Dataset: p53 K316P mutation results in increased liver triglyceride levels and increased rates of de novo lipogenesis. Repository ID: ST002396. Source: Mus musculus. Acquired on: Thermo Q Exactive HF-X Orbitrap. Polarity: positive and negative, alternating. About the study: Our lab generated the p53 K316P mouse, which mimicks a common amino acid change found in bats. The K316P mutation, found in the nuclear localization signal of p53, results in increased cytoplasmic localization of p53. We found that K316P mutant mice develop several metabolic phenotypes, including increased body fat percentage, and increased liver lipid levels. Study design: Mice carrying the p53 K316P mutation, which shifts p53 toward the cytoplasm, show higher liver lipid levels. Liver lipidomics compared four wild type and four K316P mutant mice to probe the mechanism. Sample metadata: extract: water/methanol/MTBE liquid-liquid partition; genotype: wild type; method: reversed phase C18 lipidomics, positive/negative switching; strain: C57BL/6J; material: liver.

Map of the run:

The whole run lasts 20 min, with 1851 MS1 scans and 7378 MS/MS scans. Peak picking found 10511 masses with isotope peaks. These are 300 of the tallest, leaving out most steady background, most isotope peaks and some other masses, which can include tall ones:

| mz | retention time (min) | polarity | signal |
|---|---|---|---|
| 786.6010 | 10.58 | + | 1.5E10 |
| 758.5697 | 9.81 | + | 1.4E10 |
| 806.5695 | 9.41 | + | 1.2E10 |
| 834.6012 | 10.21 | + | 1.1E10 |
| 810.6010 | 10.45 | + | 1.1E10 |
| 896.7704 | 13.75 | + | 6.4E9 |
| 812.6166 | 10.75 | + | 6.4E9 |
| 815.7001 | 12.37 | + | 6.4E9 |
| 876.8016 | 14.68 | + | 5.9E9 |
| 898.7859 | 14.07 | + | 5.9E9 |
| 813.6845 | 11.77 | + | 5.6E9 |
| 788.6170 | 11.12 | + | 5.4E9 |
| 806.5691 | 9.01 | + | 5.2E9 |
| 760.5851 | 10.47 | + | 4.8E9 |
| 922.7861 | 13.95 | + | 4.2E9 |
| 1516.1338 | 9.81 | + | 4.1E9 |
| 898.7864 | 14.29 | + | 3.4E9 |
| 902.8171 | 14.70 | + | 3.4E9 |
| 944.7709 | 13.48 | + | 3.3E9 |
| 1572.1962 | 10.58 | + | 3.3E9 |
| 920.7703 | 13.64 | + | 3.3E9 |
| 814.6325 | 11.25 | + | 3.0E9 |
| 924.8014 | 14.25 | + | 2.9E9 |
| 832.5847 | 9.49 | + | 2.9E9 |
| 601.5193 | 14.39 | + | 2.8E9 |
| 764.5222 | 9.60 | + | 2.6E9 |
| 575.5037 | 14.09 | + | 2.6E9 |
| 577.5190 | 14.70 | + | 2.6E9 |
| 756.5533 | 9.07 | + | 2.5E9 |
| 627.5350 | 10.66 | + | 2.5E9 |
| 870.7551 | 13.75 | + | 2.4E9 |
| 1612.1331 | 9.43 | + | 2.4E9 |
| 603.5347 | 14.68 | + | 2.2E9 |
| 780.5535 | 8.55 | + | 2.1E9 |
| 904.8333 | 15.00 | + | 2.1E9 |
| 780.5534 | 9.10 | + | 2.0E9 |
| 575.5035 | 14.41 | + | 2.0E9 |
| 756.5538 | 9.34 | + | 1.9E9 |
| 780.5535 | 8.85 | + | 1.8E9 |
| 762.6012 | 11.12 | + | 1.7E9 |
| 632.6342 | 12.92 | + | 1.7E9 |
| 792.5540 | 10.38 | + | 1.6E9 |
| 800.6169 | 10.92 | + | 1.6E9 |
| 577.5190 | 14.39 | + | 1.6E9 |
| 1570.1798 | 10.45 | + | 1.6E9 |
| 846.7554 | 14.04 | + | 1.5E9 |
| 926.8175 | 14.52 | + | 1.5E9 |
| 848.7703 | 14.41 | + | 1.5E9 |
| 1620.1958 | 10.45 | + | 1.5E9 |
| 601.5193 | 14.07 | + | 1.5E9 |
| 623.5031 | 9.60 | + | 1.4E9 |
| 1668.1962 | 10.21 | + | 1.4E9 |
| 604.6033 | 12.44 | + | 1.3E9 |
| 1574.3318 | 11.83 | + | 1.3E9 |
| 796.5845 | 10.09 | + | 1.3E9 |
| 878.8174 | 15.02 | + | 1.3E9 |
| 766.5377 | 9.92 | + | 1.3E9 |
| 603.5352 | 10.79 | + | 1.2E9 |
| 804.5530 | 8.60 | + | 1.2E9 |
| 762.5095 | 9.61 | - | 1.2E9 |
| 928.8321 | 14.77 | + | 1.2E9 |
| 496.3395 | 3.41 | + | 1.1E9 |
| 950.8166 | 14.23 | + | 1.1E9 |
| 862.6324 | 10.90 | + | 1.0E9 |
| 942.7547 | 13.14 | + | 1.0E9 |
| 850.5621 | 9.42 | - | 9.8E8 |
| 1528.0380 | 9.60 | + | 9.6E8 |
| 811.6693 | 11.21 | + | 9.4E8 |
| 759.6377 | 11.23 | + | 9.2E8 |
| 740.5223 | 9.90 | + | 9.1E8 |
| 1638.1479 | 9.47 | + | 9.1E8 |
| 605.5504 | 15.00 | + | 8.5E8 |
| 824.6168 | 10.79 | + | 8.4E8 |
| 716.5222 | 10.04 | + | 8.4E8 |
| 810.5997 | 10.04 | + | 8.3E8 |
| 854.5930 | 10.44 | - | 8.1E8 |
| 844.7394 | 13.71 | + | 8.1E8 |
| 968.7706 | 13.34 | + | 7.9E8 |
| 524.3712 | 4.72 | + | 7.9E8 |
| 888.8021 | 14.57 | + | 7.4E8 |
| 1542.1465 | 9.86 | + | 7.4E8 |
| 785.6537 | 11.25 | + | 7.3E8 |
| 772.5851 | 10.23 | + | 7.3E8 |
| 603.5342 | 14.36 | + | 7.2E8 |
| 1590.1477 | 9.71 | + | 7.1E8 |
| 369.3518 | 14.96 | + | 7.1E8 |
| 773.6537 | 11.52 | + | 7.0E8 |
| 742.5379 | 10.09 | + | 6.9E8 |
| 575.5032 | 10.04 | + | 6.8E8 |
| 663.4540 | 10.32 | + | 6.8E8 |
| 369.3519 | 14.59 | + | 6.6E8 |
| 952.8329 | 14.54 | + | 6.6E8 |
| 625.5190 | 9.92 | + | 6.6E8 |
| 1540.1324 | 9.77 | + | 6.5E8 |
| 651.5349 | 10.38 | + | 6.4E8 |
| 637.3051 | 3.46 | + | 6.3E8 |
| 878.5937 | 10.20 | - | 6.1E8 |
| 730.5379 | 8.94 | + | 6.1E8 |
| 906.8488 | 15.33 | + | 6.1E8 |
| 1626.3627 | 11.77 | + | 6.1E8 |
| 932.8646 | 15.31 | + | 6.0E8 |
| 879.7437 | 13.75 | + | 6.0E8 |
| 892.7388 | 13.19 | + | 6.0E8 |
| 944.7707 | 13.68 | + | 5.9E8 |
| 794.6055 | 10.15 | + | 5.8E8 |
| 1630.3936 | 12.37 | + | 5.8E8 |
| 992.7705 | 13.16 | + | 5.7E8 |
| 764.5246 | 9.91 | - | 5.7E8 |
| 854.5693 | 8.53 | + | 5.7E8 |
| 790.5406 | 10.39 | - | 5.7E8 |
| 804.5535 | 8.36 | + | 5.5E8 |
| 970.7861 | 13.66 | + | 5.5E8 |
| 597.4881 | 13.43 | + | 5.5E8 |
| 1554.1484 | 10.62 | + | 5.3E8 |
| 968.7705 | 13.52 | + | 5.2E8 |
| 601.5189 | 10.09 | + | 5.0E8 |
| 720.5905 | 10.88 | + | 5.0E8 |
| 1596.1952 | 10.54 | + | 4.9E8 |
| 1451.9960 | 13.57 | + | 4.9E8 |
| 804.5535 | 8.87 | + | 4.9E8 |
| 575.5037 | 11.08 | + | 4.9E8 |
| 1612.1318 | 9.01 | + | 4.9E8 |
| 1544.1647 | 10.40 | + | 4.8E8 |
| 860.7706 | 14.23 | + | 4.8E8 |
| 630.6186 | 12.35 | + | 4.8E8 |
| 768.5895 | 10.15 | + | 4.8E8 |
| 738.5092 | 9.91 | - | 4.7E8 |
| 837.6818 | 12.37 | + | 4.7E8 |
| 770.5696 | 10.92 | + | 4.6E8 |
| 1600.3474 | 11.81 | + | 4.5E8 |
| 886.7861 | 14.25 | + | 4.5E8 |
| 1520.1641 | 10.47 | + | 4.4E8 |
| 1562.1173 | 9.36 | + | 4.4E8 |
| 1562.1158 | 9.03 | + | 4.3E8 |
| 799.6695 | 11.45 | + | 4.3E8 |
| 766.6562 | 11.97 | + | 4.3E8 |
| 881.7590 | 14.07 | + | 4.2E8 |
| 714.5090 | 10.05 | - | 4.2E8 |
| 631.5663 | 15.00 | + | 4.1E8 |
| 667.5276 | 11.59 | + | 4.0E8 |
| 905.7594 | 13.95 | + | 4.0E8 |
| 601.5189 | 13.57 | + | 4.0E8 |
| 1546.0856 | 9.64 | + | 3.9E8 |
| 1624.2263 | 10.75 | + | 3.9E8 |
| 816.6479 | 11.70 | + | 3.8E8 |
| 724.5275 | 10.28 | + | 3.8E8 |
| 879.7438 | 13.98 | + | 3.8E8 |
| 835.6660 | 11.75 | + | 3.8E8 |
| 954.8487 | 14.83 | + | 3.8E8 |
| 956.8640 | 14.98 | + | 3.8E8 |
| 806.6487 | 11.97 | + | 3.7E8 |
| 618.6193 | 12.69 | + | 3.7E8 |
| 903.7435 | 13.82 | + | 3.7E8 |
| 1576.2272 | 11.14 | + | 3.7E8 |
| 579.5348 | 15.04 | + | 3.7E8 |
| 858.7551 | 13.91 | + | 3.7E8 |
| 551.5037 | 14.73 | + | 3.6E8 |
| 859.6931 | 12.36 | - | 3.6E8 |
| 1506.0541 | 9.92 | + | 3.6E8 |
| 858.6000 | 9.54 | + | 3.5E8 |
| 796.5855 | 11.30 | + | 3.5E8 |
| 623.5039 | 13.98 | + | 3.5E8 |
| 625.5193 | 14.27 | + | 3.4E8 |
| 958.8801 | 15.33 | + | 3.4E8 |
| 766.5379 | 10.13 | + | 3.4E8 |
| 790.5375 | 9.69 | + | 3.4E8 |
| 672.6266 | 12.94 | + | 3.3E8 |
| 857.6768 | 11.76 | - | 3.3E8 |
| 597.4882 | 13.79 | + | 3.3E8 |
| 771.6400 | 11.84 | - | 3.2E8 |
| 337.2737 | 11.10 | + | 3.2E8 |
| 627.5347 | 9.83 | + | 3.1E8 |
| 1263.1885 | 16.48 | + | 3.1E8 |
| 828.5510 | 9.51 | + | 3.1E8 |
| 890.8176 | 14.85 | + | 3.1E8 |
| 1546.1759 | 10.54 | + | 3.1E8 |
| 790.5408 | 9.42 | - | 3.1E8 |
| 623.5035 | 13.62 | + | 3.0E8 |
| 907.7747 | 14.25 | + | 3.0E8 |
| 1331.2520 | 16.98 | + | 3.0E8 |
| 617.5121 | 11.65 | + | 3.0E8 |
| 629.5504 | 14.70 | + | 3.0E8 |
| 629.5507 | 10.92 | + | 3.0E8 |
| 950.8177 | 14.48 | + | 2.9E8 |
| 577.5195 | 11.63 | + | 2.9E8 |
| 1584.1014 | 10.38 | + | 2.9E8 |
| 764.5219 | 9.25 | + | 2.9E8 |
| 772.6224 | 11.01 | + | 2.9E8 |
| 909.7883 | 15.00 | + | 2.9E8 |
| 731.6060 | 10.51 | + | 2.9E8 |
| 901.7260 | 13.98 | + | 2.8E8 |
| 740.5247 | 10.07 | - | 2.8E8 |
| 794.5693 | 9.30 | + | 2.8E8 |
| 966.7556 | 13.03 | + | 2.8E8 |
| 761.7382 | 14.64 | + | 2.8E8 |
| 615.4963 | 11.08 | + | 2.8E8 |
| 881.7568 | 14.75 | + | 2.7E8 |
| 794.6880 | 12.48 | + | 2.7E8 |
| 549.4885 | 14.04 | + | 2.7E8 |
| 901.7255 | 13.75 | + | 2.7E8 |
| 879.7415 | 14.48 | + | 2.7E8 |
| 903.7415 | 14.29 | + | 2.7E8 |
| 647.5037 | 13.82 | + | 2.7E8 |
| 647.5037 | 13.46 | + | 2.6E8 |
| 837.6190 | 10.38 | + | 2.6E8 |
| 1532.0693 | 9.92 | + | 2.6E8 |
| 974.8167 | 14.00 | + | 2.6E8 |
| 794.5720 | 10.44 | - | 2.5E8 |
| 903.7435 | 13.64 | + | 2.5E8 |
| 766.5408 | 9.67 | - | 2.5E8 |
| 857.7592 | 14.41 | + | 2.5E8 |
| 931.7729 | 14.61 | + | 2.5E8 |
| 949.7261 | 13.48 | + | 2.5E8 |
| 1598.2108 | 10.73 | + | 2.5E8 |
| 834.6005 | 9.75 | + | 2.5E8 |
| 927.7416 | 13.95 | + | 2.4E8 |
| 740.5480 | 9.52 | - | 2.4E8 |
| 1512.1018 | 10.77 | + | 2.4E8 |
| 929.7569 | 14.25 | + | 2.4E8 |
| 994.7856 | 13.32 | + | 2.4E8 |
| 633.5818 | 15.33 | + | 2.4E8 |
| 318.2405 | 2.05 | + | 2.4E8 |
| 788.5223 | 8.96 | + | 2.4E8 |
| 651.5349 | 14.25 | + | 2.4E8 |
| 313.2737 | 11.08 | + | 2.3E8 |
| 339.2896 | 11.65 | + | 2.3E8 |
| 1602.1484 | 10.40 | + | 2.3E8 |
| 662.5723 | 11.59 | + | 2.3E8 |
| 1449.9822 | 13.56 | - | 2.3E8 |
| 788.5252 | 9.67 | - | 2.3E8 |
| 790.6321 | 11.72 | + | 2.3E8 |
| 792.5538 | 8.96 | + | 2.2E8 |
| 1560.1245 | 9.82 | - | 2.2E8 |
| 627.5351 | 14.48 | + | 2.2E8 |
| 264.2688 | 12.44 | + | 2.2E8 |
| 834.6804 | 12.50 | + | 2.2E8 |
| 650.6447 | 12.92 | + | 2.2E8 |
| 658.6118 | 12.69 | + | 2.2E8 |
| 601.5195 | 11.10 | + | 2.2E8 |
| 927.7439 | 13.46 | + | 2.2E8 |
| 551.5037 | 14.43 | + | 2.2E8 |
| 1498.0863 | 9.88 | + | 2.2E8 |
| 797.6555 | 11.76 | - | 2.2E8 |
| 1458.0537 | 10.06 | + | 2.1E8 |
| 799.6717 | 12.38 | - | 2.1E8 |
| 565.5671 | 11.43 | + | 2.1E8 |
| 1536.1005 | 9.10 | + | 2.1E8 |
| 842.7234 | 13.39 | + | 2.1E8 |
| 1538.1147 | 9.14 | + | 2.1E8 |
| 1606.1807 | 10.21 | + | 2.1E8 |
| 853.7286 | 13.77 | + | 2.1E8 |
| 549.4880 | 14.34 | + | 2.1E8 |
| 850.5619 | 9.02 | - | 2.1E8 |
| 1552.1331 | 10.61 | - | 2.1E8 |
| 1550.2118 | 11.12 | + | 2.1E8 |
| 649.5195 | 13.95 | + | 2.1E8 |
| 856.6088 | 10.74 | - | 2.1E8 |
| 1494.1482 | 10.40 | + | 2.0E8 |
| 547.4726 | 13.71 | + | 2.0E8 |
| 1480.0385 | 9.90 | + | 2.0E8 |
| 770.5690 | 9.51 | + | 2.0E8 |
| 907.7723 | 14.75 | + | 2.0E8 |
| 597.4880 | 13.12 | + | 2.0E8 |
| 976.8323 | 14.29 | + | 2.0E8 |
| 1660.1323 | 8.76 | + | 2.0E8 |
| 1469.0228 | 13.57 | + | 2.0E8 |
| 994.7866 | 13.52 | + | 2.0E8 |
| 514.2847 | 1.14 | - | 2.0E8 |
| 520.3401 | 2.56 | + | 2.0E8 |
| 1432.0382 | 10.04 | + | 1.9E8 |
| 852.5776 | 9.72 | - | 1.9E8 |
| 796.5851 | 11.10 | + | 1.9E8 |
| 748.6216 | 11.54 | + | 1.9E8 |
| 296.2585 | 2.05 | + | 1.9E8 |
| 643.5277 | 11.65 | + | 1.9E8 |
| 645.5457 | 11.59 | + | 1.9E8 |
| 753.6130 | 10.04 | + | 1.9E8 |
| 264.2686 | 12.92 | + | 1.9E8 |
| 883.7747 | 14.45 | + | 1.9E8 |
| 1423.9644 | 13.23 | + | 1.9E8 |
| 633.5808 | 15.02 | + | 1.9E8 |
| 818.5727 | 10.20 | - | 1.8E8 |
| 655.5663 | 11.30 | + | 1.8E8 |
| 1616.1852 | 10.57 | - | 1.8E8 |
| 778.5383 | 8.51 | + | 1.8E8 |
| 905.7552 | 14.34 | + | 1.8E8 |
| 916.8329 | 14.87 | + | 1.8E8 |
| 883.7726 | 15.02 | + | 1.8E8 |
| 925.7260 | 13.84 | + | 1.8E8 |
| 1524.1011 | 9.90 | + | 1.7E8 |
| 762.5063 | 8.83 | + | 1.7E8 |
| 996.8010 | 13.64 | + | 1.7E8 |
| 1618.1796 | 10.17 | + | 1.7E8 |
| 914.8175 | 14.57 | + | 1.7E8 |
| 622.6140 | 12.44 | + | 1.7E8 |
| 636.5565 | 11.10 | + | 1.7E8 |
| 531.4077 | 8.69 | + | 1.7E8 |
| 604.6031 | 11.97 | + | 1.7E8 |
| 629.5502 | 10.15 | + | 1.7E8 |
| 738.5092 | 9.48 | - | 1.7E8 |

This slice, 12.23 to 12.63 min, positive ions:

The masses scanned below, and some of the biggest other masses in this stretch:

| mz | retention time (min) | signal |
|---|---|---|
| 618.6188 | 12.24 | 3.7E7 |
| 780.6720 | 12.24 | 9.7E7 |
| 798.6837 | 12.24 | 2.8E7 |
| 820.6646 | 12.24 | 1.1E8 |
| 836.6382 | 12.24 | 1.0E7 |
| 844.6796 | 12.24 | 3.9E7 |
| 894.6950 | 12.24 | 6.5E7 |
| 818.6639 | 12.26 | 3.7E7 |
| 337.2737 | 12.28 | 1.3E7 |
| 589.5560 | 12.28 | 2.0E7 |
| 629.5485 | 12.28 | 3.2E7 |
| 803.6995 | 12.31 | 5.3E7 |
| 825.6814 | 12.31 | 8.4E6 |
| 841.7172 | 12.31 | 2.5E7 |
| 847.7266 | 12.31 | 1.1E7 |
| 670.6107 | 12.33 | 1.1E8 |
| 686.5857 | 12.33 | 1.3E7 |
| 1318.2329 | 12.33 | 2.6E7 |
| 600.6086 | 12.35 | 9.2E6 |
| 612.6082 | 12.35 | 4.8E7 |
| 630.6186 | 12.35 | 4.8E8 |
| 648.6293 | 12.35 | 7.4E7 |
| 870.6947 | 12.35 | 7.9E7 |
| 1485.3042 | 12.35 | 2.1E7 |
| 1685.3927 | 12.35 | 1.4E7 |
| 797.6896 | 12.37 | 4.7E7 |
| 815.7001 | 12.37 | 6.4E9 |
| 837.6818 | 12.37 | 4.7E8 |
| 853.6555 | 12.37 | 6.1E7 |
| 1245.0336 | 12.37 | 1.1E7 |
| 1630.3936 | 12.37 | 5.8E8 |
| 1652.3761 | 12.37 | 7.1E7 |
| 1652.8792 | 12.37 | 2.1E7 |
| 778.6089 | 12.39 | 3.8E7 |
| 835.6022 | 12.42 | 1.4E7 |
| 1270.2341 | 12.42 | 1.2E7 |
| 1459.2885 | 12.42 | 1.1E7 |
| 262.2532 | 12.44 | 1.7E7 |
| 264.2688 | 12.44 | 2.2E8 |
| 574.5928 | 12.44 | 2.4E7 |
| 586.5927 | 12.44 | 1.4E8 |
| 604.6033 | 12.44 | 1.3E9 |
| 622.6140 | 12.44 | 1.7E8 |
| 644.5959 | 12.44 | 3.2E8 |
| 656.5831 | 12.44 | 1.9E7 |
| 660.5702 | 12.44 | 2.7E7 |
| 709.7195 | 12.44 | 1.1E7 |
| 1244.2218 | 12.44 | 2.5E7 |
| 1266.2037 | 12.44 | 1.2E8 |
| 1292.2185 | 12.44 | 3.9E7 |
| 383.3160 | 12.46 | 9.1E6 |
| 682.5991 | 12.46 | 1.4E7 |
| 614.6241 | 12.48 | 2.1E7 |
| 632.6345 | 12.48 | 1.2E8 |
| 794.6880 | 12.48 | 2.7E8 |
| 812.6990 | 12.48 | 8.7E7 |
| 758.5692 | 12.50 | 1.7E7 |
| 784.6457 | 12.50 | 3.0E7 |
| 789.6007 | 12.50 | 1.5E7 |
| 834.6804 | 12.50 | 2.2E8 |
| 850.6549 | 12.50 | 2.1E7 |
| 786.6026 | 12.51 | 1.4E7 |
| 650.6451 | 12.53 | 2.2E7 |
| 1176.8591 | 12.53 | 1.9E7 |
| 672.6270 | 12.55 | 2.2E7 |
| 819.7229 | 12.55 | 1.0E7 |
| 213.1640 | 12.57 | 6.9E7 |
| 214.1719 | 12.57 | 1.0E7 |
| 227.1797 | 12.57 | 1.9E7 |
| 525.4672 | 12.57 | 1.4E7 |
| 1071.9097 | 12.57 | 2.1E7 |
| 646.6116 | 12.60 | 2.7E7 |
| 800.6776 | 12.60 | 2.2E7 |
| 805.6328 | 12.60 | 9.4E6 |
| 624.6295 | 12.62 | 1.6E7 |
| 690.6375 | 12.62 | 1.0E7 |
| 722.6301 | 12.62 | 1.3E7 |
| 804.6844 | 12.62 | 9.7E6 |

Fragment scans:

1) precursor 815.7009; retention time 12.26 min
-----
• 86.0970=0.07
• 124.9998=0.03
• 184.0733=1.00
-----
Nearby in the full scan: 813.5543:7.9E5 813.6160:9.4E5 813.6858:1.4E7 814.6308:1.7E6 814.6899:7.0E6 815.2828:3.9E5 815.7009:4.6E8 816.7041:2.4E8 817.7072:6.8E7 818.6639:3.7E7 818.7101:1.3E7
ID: Lipid: SM 42:1;O2 (C47H95N2O6P, [M+H]+).
Peaks: 86.0970 C5H12N+; 184.0733 C5H15NO4P+

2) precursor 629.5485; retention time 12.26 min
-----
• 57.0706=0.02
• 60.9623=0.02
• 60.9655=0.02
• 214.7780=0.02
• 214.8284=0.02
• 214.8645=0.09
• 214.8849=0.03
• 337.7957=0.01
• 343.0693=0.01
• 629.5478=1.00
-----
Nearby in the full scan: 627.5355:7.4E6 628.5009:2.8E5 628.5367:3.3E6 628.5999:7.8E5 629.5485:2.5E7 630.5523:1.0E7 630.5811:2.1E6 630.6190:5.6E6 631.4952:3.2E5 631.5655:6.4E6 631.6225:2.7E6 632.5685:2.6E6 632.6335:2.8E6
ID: Likely inorganic or metal-containing ion. (p = 0.65)

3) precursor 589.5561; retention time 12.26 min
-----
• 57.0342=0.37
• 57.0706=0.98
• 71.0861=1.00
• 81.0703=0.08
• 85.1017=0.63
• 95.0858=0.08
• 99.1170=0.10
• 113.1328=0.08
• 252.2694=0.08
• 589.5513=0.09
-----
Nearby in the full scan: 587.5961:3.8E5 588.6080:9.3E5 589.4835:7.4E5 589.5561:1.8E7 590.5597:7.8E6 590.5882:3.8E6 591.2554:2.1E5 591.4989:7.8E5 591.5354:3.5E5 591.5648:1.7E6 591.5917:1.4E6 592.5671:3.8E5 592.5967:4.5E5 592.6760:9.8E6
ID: Composition C39H73O3+; not identified further. (p = 0.96).
Peaks: 57.0342 C3H5O+; 57.0706 C4H9+; 71.0861 C5H11+; 81.0703 C6H9+; 85.1017 C6H13+; 95.0858 C7H11+; 99.1170 C7H15+; 113.1328 C8H17+; 589.5513 precursor

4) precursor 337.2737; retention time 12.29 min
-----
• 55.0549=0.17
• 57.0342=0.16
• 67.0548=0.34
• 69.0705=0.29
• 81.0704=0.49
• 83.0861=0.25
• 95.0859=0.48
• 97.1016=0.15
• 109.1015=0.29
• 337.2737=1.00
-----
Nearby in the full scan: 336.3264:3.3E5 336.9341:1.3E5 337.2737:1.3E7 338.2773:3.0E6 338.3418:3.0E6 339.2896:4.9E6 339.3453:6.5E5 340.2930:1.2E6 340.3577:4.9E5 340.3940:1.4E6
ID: Composition C21H37O3+; not identified further. (p = 1.00).
Peaks: 55.0549 C4H7+; 57.0342 C3H5O+; 67.0548 C5H7+; 69.0705 C5H9+; 81.0704 C6H9+; 83.0861 C6H11+; 95.0859 C7H11+; 97.1016 C7H13+; 109.1015 C8H13+; 337.2737 precursor

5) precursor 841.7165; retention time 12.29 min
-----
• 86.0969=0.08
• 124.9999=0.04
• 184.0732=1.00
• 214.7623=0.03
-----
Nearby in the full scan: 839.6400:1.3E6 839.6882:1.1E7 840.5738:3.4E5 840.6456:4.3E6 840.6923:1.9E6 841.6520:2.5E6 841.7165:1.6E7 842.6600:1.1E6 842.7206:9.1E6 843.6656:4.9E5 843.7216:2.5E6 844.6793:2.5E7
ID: Lipid SM 44:2;O2 (C49H97N2O6P, [M+H]+); chains and positions are not fixed. (p = 0.97).
Peaks: 86.0969 C5H12N+; 184.0732 C5H15NO4P+

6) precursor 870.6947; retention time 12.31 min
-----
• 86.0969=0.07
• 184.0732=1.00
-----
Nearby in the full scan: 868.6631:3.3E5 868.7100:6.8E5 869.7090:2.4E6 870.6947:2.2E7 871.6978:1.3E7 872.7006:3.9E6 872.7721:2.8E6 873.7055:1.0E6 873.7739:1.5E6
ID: Likely formula C50H96NO8P ([M+H]+, ion C50H97NO8P+). (p = 0.98).
Peaks: 86.0969 C5H12N+; 184.0732 C5H15NO4P+

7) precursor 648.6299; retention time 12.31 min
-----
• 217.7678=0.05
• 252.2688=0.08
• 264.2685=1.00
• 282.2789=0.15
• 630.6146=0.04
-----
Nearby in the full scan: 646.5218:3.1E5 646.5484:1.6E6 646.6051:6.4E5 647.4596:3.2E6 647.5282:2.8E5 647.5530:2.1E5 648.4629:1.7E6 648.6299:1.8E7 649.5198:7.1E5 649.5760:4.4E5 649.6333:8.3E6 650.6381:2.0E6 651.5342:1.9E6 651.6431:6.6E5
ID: Cer 18:1;O2/24:1, C42H81NO3, [M+H]+; ceramide by its class-specific fragments.
Peaks: 252.2688 C17H34N+; 264.2685 C18H34N+; 282.2789 C18H36NO+

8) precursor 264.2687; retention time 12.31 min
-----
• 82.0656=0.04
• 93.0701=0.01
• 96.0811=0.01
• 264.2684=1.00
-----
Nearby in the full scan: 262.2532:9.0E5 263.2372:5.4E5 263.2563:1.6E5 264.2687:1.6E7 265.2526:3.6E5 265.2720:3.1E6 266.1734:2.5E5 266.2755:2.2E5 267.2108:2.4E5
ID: Composition C18H34N+; not identified further. May be an in-source fragment. (p = 0.99).
Peaks: 82.0656 C5H8N+; 93.0701 C7H9+; 96.0811 C6H10N+; 264.2684 precursor

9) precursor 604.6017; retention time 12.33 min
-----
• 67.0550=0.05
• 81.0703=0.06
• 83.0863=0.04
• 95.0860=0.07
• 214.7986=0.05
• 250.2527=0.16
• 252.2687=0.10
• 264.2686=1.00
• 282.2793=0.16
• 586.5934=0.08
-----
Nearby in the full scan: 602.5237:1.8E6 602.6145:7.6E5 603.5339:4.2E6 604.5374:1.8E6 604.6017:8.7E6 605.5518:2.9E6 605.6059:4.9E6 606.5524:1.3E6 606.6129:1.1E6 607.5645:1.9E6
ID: The fragments point to ceramide: Cer 18:1;O2/22:0, C40H79NO3, [M+H-H2O]+.
Peaks: 67.0550 C5H7+; 81.0703 C6H9+; 83.0863 C6H11+; 95.0860 C7H11+; 250.2527 C17H32N+; 252.2687 C17H34N+; 264.2686 C18H34N+; 282.2793 C18H36NO+; 586.5934 C40H76NO+ loss of H2O

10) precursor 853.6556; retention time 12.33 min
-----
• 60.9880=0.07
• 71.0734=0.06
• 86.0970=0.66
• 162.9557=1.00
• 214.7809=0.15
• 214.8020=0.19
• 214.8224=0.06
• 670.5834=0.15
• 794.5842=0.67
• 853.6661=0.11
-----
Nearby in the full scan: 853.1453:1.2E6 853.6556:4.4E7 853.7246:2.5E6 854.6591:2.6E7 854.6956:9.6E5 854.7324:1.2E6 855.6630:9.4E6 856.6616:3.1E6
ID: Comes out with scan 1, and the two masses fit one molecule, C47H95N2O6P, as [M+H]+ there and [M+K]+ here. Probably SM 42:1;O2, C47H95N2O6P, as [M+K]+. This ion alone may not settle the call. (p = 0.88).
Peaks: 86.0970 C5H12N+; 162.9557 C2H5KO4P+; 794.5842 C44H86KNO6P+ loss of C3H9N; 853.6661 precursor

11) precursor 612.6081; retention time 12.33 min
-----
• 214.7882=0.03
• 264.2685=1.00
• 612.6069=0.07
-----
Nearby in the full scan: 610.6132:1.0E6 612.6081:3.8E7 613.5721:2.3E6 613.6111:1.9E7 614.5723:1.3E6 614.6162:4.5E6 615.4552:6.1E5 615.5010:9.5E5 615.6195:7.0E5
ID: Comes out with scan 7, and together they fit one molecule, C42H81NO3, as [M+H]+ there and [M+H-2H2O]+ here. Tentatively the lipid Cer 42:2;O2 (C42H81NO3, [M+H-2H2O]+). This ion alone may not settle the call. (p = 0.50).
Peaks: 264.2685 C18H34N+; 612.6069 precursor

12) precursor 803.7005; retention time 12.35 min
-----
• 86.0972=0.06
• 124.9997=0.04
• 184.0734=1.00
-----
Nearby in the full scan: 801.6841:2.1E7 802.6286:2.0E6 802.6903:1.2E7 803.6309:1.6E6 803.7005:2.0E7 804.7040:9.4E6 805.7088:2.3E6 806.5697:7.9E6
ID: Lipid: SM 41:0;O2 (C46H95N2O6P, [M+H]+).
Peaks: 86.0972 C5H12N+; 184.0734 C5H15NO4P+

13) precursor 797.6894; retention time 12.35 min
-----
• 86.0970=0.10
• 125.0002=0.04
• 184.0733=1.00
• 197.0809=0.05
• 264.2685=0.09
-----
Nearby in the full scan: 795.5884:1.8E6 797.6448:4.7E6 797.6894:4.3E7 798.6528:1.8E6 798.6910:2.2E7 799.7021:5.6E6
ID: Probably SM 42:1;O2, C47H95N2O6P, as [M+H-H2O]+. This ion alone may not settle the call. (p = 0.81).
Peaks: 86.0970 C5H12N+; 184.0733 C5H15NO4P+; 264.2685 C18H34N+

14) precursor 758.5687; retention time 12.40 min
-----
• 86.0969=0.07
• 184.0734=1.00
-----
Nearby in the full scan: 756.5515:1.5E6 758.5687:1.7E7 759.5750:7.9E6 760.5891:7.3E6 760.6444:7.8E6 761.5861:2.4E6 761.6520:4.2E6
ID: [M+H]+ of PC 34:2, C42H80NO8P (rule-based lipid annotation).
Peaks: 86.0969 C5H12N+; 184.0734 C5H15NO4P+

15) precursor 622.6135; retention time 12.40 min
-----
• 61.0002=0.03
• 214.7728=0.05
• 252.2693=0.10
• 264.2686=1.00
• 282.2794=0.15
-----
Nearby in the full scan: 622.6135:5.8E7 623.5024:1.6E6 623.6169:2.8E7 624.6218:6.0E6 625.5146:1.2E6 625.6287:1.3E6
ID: Appears at about the same time as scan 9, and together they fit one molecule, C40H79NO3, as [M+H-H2O]+ there and [M+H]+ here. [M+H]+ of Cer 18:1;O2/22:0, C40H79NO3 (rule-based lipid annotation).
Peaks: 252.2693 C17H34N+; 264.2686 C18H34N+; 282.2794 C18H36NO+

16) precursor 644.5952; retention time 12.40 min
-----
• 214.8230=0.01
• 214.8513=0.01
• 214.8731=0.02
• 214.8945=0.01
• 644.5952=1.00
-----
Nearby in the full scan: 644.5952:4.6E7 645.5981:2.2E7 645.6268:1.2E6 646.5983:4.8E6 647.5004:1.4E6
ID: Composition C40H79NNaO3+; not identified further. This ion alone may not settle the call.

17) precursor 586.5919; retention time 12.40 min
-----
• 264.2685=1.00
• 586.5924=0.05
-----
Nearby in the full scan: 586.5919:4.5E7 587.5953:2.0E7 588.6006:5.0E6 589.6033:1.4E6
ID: Likely formula C40H79NO3 ([M+H-2H2O]+, ion C40H76NO+). (p = 0.86).
Peaks: 264.2685 C18H34N+; 586.5924 precursor

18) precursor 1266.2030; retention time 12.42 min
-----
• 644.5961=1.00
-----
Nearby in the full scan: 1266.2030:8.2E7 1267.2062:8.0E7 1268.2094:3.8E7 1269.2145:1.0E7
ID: Comes out with scan 9, and together they fit one molecule, C40H79NO3, as [M+H-H2O]+ there and [2M+Na]+ here. That would make the ion C80H158N2NaO6+.

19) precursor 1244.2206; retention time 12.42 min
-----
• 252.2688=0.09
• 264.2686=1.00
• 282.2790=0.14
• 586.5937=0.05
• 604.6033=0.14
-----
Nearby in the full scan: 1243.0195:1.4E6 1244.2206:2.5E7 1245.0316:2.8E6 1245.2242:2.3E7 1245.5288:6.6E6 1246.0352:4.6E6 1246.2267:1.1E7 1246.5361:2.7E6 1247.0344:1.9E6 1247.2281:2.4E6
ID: Appears at about the same time as scan 9, and the two masses fit one molecule, C40H79NO3, as [M+H-H2O]+ there and [2M+H]+ here. The ion is then C80H159N2O6+.
Peaks: 252.2688 C17H34N+; 264.2686 C18H34N+; 282.2790 C18H36NO+

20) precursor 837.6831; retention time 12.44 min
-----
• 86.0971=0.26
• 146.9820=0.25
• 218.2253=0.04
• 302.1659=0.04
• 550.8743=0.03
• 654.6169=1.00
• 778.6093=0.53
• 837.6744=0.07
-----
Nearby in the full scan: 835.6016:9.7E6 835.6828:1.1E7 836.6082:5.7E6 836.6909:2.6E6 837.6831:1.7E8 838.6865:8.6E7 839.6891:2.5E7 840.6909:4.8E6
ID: Comes out with scan 1, and together they fit one molecule, C47H95N2O6P, as [M+H]+ there and [M+Na]+ here. Probably SM 42:1;O2, C47H95N2O6P, as [M+Na]+. (p = 0.84).
Peaks: 86.0971 C5H12N+; 146.9820 C2H5NaO4P+; 654.6169 C42H81NNaO2+; 778.6093 C44H86NNaO6P+ loss of C3H9N

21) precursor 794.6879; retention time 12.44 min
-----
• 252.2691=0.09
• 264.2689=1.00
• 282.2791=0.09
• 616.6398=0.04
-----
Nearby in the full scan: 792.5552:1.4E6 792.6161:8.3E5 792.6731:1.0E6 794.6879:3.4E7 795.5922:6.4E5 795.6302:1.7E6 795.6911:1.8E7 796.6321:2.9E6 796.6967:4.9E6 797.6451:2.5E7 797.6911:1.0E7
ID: Likely formula C48H93NO8 ([M+H-H2O]+, ion C48H92NO7+). (p = 0.99).
Peaks: 252.2691 C17H34N+; 264.2689 C18H34N+; 282.2791 C18H36NO+

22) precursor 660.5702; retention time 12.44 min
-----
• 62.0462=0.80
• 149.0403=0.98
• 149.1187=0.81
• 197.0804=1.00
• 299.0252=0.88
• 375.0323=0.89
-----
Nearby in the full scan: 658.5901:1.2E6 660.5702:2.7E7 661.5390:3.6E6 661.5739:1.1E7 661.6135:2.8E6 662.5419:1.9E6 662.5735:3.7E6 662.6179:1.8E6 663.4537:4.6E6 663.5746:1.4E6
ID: Elutes with scan 16, and the two masses fit one molecule, C40H79NO3, as [M+Na]+ there and [M+K]+ here. The ion is then C40H79KNO3+.

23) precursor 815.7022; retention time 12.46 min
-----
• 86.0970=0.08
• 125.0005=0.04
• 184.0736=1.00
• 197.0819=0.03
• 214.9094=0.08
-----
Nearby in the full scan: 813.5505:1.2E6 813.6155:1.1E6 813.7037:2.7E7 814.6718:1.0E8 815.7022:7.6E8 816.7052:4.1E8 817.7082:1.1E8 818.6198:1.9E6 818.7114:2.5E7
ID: [M+H]+ of SM 42:1;O2, C47H95N2O6P (rule-based lipid annotation).
Peaks: 86.0970 C5H12N+; 184.0736 C5H15NO4P+

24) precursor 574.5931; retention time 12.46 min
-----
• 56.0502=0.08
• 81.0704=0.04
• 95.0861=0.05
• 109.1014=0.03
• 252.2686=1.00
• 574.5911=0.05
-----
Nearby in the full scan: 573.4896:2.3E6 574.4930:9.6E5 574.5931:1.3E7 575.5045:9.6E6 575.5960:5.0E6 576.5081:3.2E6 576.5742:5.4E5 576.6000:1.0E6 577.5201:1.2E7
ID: The ion is best explained as C39H76NO+.
Peaks: 56.0502 C3H6N+; 81.0704 C6H9+; 95.0861 C7H11+; 252.2686 C17H34N+; 574.5911 precursor

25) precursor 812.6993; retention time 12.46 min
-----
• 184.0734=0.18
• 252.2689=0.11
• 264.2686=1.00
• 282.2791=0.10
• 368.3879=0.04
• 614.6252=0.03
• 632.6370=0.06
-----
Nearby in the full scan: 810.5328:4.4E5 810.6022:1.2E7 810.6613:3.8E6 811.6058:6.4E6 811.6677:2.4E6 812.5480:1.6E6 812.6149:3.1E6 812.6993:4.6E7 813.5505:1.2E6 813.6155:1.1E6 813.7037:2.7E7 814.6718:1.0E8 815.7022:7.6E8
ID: The fragments point to hexosylceramide: HexCer 18:1;O2/24:0, C48H93NO8, [M+H]+.
Peaks: 252.2689 C17H34N+; 264.2686 C18H34N+; 282.2791 C18H36NO+; 632.6370 C42H82NO2+

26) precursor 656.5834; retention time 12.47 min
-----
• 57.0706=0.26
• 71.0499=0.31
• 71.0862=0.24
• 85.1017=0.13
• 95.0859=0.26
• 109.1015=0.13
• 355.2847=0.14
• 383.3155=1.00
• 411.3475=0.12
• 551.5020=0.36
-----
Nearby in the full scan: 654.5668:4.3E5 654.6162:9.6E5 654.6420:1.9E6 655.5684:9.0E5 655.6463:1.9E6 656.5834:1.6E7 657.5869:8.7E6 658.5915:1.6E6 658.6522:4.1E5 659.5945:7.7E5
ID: Likely formula C39H74O6 ([M+NH4]+, ion C39H78NO6+). (p = 0.99). Class: Glycerolipids.
Peaks: 57.0706 C4H9+; 71.0499 C4H7O+; 71.0862 C5H11+; 85.1017 C6H13+; 95.0859 C7H11+; 109.1015 C8H13+; 355.2847 C21H39O4+; 383.3155 C23H43O4+; 411.3475 C25H47O4+

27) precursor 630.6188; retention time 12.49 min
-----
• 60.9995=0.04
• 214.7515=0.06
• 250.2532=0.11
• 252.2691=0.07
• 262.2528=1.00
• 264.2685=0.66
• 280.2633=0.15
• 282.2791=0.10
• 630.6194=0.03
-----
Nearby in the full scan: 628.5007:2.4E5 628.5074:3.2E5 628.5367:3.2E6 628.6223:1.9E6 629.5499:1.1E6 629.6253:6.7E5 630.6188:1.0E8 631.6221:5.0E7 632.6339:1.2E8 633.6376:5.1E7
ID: Comes out with scan 7, and the two masses fit one molecule, C42H81NO3, as [M+H]+ there and [M+H-H2O]+ here. Level 3: Cer 42:2;O2 | C42H81NO3 | [M+H-H2O]+.
Peaks: 250.2532 C17H32N+; 252.2691 C17H34N+; 262.2528 C18H32N+; 264.2685 C18H34N+; 280.2633 C18H34NO+; 282.2791 C18H36NO+; 630.6194 precursor

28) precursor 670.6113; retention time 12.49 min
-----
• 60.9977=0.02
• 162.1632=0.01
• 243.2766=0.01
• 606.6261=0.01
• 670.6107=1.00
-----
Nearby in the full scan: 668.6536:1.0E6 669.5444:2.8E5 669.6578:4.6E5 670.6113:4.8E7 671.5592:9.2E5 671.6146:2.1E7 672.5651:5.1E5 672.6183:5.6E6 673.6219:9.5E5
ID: Elutes with scan 7, and together they fit one molecule, C42H81NO3, as [M+H]+ there and [M+Na]+ here. That would make the ion C42H81NNaO3+.

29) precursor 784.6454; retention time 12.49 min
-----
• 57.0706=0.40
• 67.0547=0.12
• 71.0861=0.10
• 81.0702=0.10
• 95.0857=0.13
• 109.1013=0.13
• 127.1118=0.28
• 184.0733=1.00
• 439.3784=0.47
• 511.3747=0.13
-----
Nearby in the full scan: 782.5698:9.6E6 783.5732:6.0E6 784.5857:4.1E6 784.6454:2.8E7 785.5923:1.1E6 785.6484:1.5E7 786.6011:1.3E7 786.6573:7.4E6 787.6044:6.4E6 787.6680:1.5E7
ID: By mass alone: 109.1013 C8H13+, 95.0857 C7H11+, 81.0702 C6H9+, 71.0861 C5H11+, 67.0547 C5H7+, 57.0706 C4H9+. Formula: undetermined. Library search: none.

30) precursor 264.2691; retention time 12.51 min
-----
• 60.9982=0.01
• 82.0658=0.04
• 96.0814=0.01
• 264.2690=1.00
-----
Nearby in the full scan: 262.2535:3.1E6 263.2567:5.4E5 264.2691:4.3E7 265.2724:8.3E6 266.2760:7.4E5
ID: Comes out with scan 9, whose fragments include this mass, so it may be a piece formed before the scan. From this scan alone: Composition C18H34N+; not identified further. (p = 0.99).
Peaks: 82.0658 C5H8N+; 96.0814 C6H10N+; 264.2690 precursor

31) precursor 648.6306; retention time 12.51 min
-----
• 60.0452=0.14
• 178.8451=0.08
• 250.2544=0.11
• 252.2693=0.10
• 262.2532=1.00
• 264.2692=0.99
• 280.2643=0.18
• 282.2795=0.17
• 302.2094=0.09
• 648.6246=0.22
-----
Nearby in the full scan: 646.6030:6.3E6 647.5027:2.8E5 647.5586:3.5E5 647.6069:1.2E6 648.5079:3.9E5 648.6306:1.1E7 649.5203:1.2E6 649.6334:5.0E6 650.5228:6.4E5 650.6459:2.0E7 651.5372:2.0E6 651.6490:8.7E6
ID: Fragments are those of a ceramide. Mass fits Cer 42:2;O2, C42H81NO3, as [M+H]+.
Peaks: 60.0452 C2H6NO+; 250.2544 C17H32N+; 252.2693 C17H34N+; 262.2532 C18H32N+; 264.2692 C18H34N+; 280.2643 C18H34NO+; 282.2795 C18H36NO+; 648.6246 precursor

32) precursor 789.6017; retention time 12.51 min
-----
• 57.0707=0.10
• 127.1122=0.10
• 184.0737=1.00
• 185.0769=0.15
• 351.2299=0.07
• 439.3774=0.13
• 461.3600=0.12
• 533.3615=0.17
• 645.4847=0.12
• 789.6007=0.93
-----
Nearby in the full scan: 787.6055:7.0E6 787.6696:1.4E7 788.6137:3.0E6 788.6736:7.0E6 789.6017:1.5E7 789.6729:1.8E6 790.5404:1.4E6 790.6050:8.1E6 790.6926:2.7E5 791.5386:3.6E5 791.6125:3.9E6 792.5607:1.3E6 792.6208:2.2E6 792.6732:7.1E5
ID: By mass alone: 127.1122 C8H15O+, 57.0707 C4H9+. Formula: undetermined. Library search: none.

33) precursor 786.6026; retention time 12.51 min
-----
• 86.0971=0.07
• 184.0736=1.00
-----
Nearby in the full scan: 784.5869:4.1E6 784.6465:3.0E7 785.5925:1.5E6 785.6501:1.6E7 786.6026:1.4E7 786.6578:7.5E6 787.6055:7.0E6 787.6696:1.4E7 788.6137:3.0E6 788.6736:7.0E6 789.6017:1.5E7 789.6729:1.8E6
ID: phosphatidylcholine; PC 36:2; C44H84NO8P; [M+H]+.
Peaks: 86.0971 C5H12N+; 184.0736 C5H15NO4P+

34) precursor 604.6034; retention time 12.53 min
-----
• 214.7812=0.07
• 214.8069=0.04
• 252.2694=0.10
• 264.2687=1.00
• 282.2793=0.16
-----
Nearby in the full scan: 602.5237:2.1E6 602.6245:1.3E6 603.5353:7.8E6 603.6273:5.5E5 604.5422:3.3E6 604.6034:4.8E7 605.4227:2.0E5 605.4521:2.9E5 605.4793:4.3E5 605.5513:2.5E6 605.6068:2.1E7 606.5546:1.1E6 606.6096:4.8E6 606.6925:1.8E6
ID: [M+H-H2O]+ of Cer 18:1;O2/22:0, C40H79NO3 (rule-based lipid annotation). Double-bond positions are not determined.
Peaks: 252.2694 C17H34N+; 264.2687 C18H34N+; 282.2793 C18H36NO+

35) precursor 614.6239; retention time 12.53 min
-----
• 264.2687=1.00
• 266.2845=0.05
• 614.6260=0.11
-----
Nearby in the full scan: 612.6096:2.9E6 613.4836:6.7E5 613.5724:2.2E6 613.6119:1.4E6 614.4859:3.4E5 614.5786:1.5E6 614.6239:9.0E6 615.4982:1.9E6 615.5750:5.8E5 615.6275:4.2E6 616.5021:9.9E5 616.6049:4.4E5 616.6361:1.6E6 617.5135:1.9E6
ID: Composition C42H80NO+; not identified further. A better scan would help confirm this. (p = 0.92).
Peaks: 264.2687 C18H34N+; 266.2845 C18H36N+; 614.6260 precursor

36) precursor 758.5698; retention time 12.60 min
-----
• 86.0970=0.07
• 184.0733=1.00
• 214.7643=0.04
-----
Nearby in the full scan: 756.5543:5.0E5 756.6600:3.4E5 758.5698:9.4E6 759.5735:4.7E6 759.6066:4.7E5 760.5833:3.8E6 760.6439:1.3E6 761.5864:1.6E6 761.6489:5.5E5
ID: [M+H]+ of PC 34:2, C42H80NO8P (rule-based lipid annotation).
Peaks: 86.0970 C5H12N+; 184.0733 C5H15NO4P+

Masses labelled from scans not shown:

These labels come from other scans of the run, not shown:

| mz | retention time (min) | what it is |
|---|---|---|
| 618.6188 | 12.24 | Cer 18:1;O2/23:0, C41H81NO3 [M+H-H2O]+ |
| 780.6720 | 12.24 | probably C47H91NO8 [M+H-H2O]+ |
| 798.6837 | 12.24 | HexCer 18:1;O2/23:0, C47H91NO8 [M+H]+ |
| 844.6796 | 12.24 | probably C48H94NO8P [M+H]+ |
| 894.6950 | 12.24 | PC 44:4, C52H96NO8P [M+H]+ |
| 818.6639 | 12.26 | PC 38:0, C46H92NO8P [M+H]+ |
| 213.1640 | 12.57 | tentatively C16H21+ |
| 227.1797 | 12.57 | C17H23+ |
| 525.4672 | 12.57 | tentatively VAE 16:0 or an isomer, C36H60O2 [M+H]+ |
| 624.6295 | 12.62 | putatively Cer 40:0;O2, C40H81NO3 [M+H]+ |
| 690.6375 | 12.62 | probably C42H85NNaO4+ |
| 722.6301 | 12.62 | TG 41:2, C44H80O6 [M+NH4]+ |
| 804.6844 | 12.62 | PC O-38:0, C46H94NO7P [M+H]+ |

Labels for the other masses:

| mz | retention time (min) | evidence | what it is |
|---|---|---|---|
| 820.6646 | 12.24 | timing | probably [M+Na]+ of the molecule that gives 798.6837 (HexCer 18:1;O2/23:0) |
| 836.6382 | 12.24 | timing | probably [M+K]+ of the molecule that gives 798.6837 (HexCer 18:1;O2/23:0) |
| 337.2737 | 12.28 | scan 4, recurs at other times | C21H37O3+ (perhaps background, or a peak's tail) |
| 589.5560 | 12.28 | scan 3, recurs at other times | C39H73O3+ (perhaps background, or a peak's tail) |
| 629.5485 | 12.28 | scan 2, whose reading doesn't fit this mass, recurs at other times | unknown (perhaps background, or a peak's tail) |
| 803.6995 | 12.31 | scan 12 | SM 41:0;O2, C46H95N2O6P [M+H]+ |
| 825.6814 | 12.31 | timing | probably [M+Na]+ of the molecule that gives 803.6995 (SM 41:0;O2) |
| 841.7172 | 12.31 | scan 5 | SM 44:2;O2, C49H97N2O6P [M+H]+ |
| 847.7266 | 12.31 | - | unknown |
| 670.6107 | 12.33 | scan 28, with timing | probably [M+Na]+ of the molecule that gives 648.6293 (Cer 18:1;O2/24:1) |
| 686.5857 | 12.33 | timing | probably [M+K]+ of the molecule that gives 648.6293 (Cer 18:1;O2/24:1) |
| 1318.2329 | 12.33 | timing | probably [2M+Na]+ of the molecule that gives 648.6293 (Cer 18:1;O2/24:1) |
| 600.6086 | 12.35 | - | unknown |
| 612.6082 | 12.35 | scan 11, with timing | probably [M+H-2H2O]+ of the molecule that gives 648.6293 (Cer 18:1;O2/24:1) |
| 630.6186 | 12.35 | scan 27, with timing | probably [M+H-H2O]+ of the molecule that gives 648.6293 (Cer 18:1;O2/24:1) |
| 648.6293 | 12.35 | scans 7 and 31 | Cer 18:1;O2/24:1, C42H81NO3 [M+H]+ |
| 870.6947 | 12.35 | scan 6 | probably C50H96NO8P [M+H]+ |
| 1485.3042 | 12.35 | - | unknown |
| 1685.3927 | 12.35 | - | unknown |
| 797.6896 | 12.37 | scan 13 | likely SM 42:1;O2, C47H95N2O6P [M+H-H2O]+ |
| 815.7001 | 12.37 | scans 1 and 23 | SM 42:1;O2, C47H95N2O6P [M+H]+ |
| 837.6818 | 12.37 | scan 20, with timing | probably [M+Na]+ of the molecule that gives 815.7001 (SM 42:1;O2) |
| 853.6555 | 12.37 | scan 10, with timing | probably [M+K]+ of the molecule that gives 815.7001 (SM 42:1;O2) |
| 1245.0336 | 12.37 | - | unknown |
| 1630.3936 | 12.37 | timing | probably [2M+H]+ of the molecule that gives 815.7001 (SM 42:1;O2) |
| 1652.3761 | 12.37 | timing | probably [2M+Na]+ of the molecule that gives 815.7001 (SM 42:1;O2) |
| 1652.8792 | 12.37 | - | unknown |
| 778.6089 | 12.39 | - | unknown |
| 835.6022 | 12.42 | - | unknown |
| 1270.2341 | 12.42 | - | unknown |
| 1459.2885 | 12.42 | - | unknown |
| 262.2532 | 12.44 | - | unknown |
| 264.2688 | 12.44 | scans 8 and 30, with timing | C18H34N+, probably an in-source fragment of the molecule that gives 622.6140 (Cer 18:1;O2/22:0) |
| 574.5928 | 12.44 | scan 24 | C39H76NO+ |
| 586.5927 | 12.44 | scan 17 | probably C40H79NO3 [M+H-2H2O]+ |
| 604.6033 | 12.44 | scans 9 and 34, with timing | probably [M+H-H2O]+ of the molecule that gives 622.6140 (Cer 18:1;O2/22:0) |
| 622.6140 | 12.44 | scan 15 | Cer 18:1;O2/22:0, C40H79NO3 [M+H]+ |
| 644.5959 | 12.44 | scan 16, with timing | probably [M+Na]+ of the molecule that gives 622.6140 (Cer 18:1;O2/22:0) |
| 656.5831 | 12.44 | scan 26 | probably C39H74O6 [M+NH4]+ |
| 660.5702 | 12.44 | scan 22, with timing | probably [M+K]+ of the molecule that gives 622.6140 (Cer 18:1;O2/22:0) |
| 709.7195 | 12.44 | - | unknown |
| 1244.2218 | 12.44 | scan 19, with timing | probably [2M+H]+ of the molecule that gives 622.6140 (Cer 18:1;O2/22:0) |
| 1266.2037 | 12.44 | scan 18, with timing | probably [2M+Na]+ of the molecule that gives 622.6140 (Cer 18:1;O2/22:0) |
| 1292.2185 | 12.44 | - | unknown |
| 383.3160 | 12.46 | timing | probably an in-source fragment of the molecule that gives 656.5831 (C39H74O6) |
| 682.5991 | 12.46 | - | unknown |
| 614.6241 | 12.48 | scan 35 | probably C42H80NO+ |
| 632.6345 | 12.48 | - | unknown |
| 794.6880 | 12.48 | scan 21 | probably C48H93NO8 [M+H-H2O]+ |
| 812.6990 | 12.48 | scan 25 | HexCer 18:1;O2/24:0, C48H93NO8 [M+H]+ |
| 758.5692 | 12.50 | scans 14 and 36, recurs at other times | PC 34:2, C42H80NO8P [M+H]+ (perhaps background, or a peak's tail) |
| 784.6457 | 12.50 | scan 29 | unknown |
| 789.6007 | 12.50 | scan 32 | unknown |
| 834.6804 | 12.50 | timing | probably [M+Na]+ of the molecule that gives 812.6990 (HexCer 18:1;O2/24:0) |
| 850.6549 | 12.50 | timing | probably [M+K]+ of the molecule that gives 812.6990 (HexCer 18:1;O2/24:0) |
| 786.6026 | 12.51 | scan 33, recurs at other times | PC 36:2, C44H84NO8P [M+H]+ (perhaps background, or a peak's tail) |
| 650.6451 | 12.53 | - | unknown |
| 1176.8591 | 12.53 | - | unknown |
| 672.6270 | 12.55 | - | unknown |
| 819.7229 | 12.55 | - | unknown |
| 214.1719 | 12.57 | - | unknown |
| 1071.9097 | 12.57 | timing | probably [2M+Na]+ of the molecule that gives 525.4672 (tentatively VAE 16:0 or an isomer) |
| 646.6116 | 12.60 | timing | probably [M+Na]+ of the molecule that gives 624.6295 (putatively Cer 40:0;O2) |
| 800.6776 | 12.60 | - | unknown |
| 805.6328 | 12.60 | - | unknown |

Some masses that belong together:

- At 12.24 min, 3 masses probably come from one molecule, HexCer 18:1;O2/23:0 (C47H91NO8): 798.6837 [M+H]+, 820.6646 [M+Na]+ and 836.6382 [M+K]+.
- At 12.31 min, 2 masses probably come from one molecule, SM 41:0;O2 (C46H95N2O6P): 803.6995 [M+H]+ and 825.6814 [M+Na]+.
- At 12.35 min, 6 masses probably come from one molecule, Cer 18:1;O2/24:1 (C42H81NO3): 648.6293 [M+H]+, 670.6107 [M+Na]+, 686.5857 [M+K]+, 630.6186 [M+H-H2O]+, 612.6082 [M+H-2H2O]+ and 1318.2329 [2M+Na]+.
- At 12.37 min, 5 masses probably come from one molecule, SM 42:1;O2 (C47H95N2O6P): 815.7001 [M+H]+, 837.6818 [M+Na]+, 853.6555 [M+K]+, 1630.3936 [2M+H]+ and 1652.3761 [2M+Na]+.
- At 12.44 min, 7 masses probably come from one molecule, Cer 18:1;O2/22:0 (C40H79NO3): 622.6140 [M+H]+, 644.5959 [M+Na]+, 660.5702 [M+K]+, 604.6033 [M+H-H2O]+, 1244.2218 [2M+H]+, 1266.2037 [2M+Na]+ and 264.2688 fragment.
- At 12.44 min, 2 masses probably come from one molecule, C39H74O6: 656.5831 [M+NH4]+ and 383.3160 fragment.
- At 12.48 min, 3 masses probably come from one molecule, HexCer 18:1;O2/24:0 (C48H93NO8): 812.6990 [M+H]+, 834.6804 [M+Na]+ and 850.6549 [M+K]+.
- At 12.57 min, 2 masses probably come from one molecule, tentatively VAE 16:0 or an isomer (C36H60O2): 525.4672 [M+H]+ and 1071.9097 [2M+Na]+.
- At 12.62 min, 2 masses probably come from one molecule, putatively Cer 40:0;O2 (C40H81NO3): 624.6295 [M+H]+ and 646.6116 [M+Na]+.